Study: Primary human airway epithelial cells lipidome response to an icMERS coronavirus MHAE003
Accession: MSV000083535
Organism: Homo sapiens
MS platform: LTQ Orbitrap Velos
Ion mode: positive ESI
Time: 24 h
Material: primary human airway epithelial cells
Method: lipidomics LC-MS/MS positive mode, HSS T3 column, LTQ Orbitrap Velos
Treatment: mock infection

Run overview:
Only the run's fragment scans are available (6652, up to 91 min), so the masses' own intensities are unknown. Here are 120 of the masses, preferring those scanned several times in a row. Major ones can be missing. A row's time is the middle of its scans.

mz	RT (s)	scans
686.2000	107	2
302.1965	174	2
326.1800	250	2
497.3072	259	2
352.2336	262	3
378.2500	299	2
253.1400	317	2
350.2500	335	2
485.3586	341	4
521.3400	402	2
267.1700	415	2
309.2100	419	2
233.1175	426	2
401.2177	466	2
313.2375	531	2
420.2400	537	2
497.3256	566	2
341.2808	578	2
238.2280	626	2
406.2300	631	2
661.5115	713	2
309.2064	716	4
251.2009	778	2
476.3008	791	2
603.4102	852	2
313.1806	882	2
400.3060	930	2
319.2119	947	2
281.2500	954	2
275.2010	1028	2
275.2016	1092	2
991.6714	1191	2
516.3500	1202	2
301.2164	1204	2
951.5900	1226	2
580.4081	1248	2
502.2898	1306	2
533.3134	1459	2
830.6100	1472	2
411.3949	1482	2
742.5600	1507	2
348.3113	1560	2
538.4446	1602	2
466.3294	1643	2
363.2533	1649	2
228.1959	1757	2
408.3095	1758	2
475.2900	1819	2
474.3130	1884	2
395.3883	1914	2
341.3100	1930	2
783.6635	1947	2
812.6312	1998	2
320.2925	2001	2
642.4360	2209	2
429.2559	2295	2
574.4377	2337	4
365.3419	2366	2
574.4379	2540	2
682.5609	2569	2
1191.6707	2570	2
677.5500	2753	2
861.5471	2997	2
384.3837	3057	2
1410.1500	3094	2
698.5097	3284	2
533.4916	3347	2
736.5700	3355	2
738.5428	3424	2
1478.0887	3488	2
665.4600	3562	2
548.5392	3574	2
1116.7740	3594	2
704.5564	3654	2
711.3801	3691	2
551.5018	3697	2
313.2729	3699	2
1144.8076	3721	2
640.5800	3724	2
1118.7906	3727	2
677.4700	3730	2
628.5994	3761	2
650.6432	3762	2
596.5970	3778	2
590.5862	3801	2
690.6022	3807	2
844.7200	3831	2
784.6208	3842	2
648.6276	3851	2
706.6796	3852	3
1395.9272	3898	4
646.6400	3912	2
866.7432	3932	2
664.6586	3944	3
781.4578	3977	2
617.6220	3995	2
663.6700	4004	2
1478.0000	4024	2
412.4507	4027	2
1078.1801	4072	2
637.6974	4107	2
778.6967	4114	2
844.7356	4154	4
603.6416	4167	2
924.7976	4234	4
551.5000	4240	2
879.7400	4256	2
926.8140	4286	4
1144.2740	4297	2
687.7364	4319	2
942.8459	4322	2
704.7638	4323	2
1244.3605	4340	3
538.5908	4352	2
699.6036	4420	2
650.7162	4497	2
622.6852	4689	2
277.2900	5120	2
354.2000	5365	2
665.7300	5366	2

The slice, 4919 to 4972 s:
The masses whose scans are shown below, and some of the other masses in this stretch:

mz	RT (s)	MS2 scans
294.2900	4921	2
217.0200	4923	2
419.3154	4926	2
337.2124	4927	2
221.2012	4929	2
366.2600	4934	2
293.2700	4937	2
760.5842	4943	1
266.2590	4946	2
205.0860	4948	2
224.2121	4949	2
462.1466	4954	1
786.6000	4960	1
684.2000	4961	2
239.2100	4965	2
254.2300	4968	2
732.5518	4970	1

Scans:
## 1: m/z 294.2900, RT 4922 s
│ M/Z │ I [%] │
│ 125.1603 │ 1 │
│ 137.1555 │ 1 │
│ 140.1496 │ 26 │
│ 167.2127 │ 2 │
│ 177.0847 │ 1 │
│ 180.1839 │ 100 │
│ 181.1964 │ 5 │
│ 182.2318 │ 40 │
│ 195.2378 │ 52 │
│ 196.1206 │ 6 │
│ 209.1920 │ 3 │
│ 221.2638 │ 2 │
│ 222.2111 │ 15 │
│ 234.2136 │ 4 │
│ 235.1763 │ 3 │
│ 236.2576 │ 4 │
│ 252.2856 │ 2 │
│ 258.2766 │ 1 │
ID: Ion formula C18H36N3+; adduct and structure open. This scan alone may not settle the call. Much of the strong signal is not assigned to this ion.

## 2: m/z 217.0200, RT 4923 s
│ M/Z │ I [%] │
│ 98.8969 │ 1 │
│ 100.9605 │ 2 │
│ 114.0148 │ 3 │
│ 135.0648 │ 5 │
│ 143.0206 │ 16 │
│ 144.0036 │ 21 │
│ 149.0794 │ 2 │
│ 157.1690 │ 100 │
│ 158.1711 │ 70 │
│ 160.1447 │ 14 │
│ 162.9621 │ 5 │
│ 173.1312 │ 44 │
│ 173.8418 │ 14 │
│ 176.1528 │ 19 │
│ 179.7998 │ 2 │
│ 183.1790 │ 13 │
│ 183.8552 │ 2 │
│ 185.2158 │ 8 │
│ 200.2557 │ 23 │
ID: Precursor loses C2H2O3 to 143.0206.

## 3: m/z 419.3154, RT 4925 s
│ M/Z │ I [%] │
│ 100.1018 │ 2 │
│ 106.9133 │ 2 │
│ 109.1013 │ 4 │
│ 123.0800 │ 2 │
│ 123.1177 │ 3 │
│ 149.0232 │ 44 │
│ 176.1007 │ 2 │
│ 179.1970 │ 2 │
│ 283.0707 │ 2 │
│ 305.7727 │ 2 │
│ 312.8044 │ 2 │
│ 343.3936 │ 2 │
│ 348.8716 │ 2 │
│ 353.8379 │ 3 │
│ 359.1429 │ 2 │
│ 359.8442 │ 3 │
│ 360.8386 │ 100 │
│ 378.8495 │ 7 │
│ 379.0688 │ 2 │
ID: Ion formula probably C26H43O4+. This scan alone may not settle the call. Much of the strong signal is not assigned to this ion.

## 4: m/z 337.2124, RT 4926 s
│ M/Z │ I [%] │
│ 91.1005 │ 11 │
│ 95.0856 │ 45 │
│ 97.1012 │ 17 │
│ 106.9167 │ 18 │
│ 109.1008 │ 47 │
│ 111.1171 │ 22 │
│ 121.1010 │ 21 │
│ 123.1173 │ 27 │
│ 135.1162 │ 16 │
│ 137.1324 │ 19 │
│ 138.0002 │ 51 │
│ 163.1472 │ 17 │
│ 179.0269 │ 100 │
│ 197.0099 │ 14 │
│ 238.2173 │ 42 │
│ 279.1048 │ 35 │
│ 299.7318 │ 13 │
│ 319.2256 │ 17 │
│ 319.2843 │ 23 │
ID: By mass alone: 137.1324 C10H17+, 123.1173 C9H15+, 121.1010 C9H13+, 111.1171 C8H15+, 109.1008 C8H13+, 97.1012 C7H13+, 95.0856 C7H11+.

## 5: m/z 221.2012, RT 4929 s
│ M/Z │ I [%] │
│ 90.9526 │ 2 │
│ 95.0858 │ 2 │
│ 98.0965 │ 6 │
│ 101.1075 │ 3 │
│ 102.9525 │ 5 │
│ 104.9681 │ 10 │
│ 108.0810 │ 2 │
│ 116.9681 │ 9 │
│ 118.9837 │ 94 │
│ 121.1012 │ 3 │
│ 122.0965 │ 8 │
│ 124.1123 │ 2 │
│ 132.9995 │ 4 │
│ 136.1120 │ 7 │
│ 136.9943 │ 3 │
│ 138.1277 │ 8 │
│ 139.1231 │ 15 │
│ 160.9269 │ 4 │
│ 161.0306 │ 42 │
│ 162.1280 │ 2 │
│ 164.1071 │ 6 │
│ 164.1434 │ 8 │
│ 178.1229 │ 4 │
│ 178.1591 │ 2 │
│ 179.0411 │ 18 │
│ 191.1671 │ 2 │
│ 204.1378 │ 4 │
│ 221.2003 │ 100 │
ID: Ion formula probably C14H25N2+. Another ion of the same compound would help confirm this.

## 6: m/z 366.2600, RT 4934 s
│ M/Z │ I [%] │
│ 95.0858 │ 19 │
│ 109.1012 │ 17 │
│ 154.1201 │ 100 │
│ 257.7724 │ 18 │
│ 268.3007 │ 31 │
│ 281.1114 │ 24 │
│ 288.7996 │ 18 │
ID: By mass alone: 109.1012 C8H13+, 95.0858 C7H11+.

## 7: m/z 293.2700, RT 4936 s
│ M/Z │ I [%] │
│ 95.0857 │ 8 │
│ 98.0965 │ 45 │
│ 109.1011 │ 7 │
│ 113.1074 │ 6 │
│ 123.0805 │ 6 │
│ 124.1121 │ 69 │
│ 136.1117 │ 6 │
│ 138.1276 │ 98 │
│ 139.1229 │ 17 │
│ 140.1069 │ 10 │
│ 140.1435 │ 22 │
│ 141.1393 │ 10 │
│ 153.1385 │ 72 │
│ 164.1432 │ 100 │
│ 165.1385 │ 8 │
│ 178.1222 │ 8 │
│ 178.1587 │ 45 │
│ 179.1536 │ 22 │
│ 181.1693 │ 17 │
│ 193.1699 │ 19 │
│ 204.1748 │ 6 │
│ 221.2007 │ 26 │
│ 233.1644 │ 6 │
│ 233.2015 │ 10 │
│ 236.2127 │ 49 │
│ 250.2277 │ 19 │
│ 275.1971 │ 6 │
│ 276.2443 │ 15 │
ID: C17H33N4+; most likely C17H32N4 as [M+H]+. No structure assigned.
Assigned peaks: 276.2443: C17H30N3+ (NH3 lost) | 250.2277: C15H28N3+ (C2H5N lost) | 236.2127: C14H26N3+ (C3H7N lost) | 233.2015: C15H25N2+ (C2H8N2 lost) | 221.2007: C14H25N2+ (C3H8N2 lost) | 204.1748: C14H22N+ (C3H11N3 lost) | 193.1699: C12H21N2+ | 181.1693: C11H21N2+ | 179.1536: C11H19N2+ | 178.1587: C12H20N+ | 165.1385: C10H17N2+ | 164.1432: C11H18N+ | 153.1385: C9H17N2+ | 141.1393: C8H17N2+ | 140.1435: C9H18N+ | 139.1229: C8H15N2+ | 138.1276: C9H16N+ | 136.1117: C9H14N+ | 124.1121: C8H14N+ | 113.1074: C6H13N2+ | 109.1011: C8H13+ | 98.0965: C6H12N+ | 95.0857: C7H11+

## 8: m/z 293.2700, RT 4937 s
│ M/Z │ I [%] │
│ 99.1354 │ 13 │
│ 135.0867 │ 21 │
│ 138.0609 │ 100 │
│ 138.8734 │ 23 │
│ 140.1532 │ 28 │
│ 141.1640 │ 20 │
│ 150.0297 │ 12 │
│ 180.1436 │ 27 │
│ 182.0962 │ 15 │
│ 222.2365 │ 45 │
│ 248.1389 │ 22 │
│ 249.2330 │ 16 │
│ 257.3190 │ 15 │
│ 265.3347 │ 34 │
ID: Ion formula C17H33N4+; adduct and structure open. This scan alone may not settle the call. Much of the strong signal is not assigned to this ion.

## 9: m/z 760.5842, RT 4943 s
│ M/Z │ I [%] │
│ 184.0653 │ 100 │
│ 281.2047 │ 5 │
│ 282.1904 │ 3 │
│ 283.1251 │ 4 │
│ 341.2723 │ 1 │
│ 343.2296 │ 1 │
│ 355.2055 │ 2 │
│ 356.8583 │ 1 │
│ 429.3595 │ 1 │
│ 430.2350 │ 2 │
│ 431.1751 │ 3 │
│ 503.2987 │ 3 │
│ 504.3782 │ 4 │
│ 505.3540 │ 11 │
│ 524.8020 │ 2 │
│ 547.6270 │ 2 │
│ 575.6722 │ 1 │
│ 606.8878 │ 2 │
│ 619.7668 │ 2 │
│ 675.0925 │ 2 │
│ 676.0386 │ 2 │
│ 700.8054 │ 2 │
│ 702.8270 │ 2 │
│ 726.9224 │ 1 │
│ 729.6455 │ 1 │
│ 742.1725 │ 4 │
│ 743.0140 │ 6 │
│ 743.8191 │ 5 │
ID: Ion formula C42H83NO8P+; adduct and structure open. Class: Glycerophospholipids.

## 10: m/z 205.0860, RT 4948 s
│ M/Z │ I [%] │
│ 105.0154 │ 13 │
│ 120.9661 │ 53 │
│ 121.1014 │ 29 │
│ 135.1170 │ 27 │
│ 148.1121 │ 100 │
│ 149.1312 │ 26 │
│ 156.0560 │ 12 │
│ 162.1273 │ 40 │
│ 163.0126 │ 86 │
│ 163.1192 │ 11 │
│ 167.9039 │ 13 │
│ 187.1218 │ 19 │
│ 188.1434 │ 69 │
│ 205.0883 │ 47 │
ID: No confident match or formula.

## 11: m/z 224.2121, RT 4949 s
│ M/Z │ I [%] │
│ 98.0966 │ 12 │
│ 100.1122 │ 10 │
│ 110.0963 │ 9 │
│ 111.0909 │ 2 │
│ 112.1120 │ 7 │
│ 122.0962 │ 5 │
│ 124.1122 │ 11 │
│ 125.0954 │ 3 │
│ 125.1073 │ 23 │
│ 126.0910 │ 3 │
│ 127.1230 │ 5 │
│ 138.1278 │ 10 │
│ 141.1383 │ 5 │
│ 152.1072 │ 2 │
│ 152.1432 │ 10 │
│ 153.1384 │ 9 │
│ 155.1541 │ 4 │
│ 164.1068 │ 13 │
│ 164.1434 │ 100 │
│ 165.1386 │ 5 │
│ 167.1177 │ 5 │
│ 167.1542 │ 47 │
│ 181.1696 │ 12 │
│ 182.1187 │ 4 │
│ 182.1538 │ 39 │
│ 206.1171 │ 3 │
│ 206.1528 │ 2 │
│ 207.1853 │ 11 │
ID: C13H26N3+; most likely C13H25N3 as [M+H]+. No structure assigned.
Ranked candidates for C13H25N3 [M+H]+: CC(C)C1N2CC3(C)CN1CC(C)(C2)C3N 11% | other 89%
Assigned peaks: 207.1853: C13H23N2+ (NH3 lost) | 181.1696: C11H21N2+ (C2H5N lost) | 167.1542: C10H19N2+ (C3H7N lost) | 165.1386: C10H17N2+ (C3H9N lost) | 164.1434: C11H18N+ (C2H8N2 lost) | 153.1384: C9H17N2+ (C4H9N lost) | 152.1432: C10H18N+ (C3H8N2 lost) | 141.1383: C8H17N2+ (C5H9N lost) | 138.1278: C9H16N+ (C4H10N2 lost) | 127.1230: C7H15N2+ (C6H11N lost) | 125.1073: C7H13N2+ (C6H13N lost) | 124.1122: C8H14N+ | 122.0962: C8H12N+ | 112.1120: C7H14N+ | 110.0963: C7H12N+ | 100.1122: C6H14N+ | 98.0966: C6H12N+

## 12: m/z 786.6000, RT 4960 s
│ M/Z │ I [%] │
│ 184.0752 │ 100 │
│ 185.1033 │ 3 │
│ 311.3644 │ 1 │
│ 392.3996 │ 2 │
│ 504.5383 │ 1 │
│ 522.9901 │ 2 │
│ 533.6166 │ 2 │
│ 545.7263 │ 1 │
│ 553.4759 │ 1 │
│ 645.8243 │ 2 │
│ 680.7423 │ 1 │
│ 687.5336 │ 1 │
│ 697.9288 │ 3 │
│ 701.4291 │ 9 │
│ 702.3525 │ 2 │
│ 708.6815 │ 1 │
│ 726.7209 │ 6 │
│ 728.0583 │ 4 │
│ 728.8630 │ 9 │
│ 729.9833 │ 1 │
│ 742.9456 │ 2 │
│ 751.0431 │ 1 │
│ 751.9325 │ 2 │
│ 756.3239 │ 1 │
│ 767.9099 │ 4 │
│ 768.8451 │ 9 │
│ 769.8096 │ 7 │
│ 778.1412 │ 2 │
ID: phosphatidylcholine; PC 36:2; C44H84NO8P; [M+H]+.
Assigned peaks: 184.0752: C12H10NO+

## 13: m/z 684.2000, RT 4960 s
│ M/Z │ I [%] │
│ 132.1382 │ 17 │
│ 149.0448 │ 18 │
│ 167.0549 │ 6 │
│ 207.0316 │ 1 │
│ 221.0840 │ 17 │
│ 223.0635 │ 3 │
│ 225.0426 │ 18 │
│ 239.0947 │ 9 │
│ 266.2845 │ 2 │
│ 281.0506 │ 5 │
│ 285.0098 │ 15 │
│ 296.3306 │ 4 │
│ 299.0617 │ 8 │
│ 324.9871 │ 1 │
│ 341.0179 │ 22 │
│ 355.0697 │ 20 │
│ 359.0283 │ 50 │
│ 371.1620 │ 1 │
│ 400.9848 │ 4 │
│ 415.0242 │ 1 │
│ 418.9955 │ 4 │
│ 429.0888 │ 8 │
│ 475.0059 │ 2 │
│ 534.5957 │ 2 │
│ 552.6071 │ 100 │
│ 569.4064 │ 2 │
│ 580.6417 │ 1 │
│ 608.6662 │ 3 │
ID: Likely siloxane background ion.

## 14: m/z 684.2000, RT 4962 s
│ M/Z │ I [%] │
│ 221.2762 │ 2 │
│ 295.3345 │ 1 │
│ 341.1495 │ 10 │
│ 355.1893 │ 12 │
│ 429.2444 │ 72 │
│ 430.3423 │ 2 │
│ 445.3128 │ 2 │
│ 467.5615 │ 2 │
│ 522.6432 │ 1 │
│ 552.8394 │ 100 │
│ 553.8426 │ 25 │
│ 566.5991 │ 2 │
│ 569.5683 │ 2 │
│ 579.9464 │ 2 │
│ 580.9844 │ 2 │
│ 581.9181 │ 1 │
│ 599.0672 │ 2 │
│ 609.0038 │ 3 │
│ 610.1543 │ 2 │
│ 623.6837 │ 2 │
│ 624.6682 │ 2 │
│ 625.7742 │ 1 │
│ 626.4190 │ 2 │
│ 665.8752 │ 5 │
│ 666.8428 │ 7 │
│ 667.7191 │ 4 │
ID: Likely siloxane background ion. This scan alone may not settle the call.

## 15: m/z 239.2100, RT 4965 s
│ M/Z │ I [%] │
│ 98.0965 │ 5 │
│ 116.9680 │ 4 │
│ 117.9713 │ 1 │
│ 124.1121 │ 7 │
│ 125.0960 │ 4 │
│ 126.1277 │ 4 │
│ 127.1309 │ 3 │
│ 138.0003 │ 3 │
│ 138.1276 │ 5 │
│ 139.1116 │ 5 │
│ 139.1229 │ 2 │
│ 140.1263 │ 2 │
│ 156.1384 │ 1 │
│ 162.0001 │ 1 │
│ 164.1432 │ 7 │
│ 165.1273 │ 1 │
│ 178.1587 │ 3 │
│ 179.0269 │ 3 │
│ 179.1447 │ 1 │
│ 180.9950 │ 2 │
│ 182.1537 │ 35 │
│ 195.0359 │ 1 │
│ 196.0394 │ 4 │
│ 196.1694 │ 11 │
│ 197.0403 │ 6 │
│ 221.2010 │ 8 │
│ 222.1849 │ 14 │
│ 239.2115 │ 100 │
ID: C14H27N2O+; most likely C14H26N2O as [M+H]+. No structure assigned.
Assigned peaks: 239.2115: C14H27N2O+ (precursor) | 222.1849: C14H24NO+ (NH3 lost) | 221.2010: C14H25N2+ (H2O lost) | 196.1694: C12H22NO+ (C2H5N lost) | 182.1537: C11H20NO+ (C3H7N lost) | 178.1587: C12H20N+ (C2H7NO lost) | 164.1432: C11H18N+ (C3H9NO lost) | 139.1229: C8H15N2+ | 139.1116: C9H15O+ | 138.1276: C9H16N+ | 126.1277: C8H16N+ | 125.0960: C8H13O+ | 124.1121: C8H14N+ | 98.0965: C6H12N+

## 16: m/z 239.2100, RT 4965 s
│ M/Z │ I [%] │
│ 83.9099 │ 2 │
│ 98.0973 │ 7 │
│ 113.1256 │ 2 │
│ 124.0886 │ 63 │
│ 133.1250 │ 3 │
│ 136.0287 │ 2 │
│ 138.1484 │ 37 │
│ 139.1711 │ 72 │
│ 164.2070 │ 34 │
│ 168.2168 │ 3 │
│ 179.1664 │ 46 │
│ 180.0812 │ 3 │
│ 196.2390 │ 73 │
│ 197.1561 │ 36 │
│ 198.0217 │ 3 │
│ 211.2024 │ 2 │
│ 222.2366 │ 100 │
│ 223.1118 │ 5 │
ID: Ion formula C14H27N2O+; adduct and structure open. This scan alone may not settle the call. Much of the strong signal is not assigned to this ion.

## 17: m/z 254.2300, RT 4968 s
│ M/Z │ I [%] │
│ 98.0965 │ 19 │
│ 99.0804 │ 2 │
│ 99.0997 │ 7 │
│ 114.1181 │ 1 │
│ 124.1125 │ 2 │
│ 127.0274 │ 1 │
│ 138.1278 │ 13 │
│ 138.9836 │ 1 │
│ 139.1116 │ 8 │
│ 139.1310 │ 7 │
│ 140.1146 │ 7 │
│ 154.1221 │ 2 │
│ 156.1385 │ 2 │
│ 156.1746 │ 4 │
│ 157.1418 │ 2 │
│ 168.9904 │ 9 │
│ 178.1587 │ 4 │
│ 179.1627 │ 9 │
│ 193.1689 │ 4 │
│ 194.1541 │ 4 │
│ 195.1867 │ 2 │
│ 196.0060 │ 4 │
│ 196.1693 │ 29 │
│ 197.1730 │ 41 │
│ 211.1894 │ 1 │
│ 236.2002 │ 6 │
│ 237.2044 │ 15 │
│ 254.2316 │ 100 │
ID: Ion formula probably C15H29N2O+. What was isolated is the M+1 isotope of that ion.

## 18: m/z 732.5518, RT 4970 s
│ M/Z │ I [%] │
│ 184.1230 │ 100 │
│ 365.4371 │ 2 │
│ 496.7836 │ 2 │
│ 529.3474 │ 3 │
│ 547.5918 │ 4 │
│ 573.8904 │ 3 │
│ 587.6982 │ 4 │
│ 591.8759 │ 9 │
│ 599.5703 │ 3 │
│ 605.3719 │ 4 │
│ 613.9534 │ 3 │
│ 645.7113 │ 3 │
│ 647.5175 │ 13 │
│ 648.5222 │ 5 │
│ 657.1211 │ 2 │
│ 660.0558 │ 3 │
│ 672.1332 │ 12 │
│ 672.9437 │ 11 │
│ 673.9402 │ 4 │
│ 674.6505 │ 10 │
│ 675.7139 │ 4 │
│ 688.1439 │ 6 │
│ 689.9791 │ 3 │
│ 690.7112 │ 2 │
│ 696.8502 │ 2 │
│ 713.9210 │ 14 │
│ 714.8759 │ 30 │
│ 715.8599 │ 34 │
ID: Ion formula probably C40H79NO8P+.

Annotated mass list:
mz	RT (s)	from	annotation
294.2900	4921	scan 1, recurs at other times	probably C18H36N3+ (the spectrum may be mixed) (perhaps background, or a peak's tail)
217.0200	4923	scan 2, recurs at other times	unknown (perhaps background, or a peak's tail)
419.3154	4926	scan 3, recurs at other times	tentatively C26H43O4+ (the spectrum may be mixed) (perhaps background, or a peak's tail)
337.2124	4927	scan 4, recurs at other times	unknown (perhaps background, or a peak's tail)
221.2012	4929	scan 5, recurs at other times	tentatively C14H25N2+ (perhaps background, or a peak's tail)
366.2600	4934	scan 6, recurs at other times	unknown (perhaps background, or a peak's tail)
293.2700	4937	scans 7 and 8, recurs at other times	probably C17H32N4 [M+H]+ (perhaps background, or a peak's tail)
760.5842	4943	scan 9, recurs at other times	C42H83NO8P+ (perhaps background, or a peak's tail)
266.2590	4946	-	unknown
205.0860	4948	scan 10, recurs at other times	unknown (perhaps background, or a peak's tail)
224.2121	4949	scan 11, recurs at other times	probably C13H25N3 [M+H]+ (perhaps background, or a peak's tail)
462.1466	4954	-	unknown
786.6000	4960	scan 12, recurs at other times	PC 36:2, C44H84NO8P [M+H]+ (perhaps background, or a peak's tail)
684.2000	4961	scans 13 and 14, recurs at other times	probably a siloxane background ion (perhaps background, or a peak's tail)
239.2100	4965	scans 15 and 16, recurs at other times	probably C14H26N2O [M+H]+ (perhaps background, or a peak's tail)
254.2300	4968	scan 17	perhaps an isotope peak of C15H29N2O+
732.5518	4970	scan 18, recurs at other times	tentatively C40H79NO8P+ (perhaps background, or a peak's tail)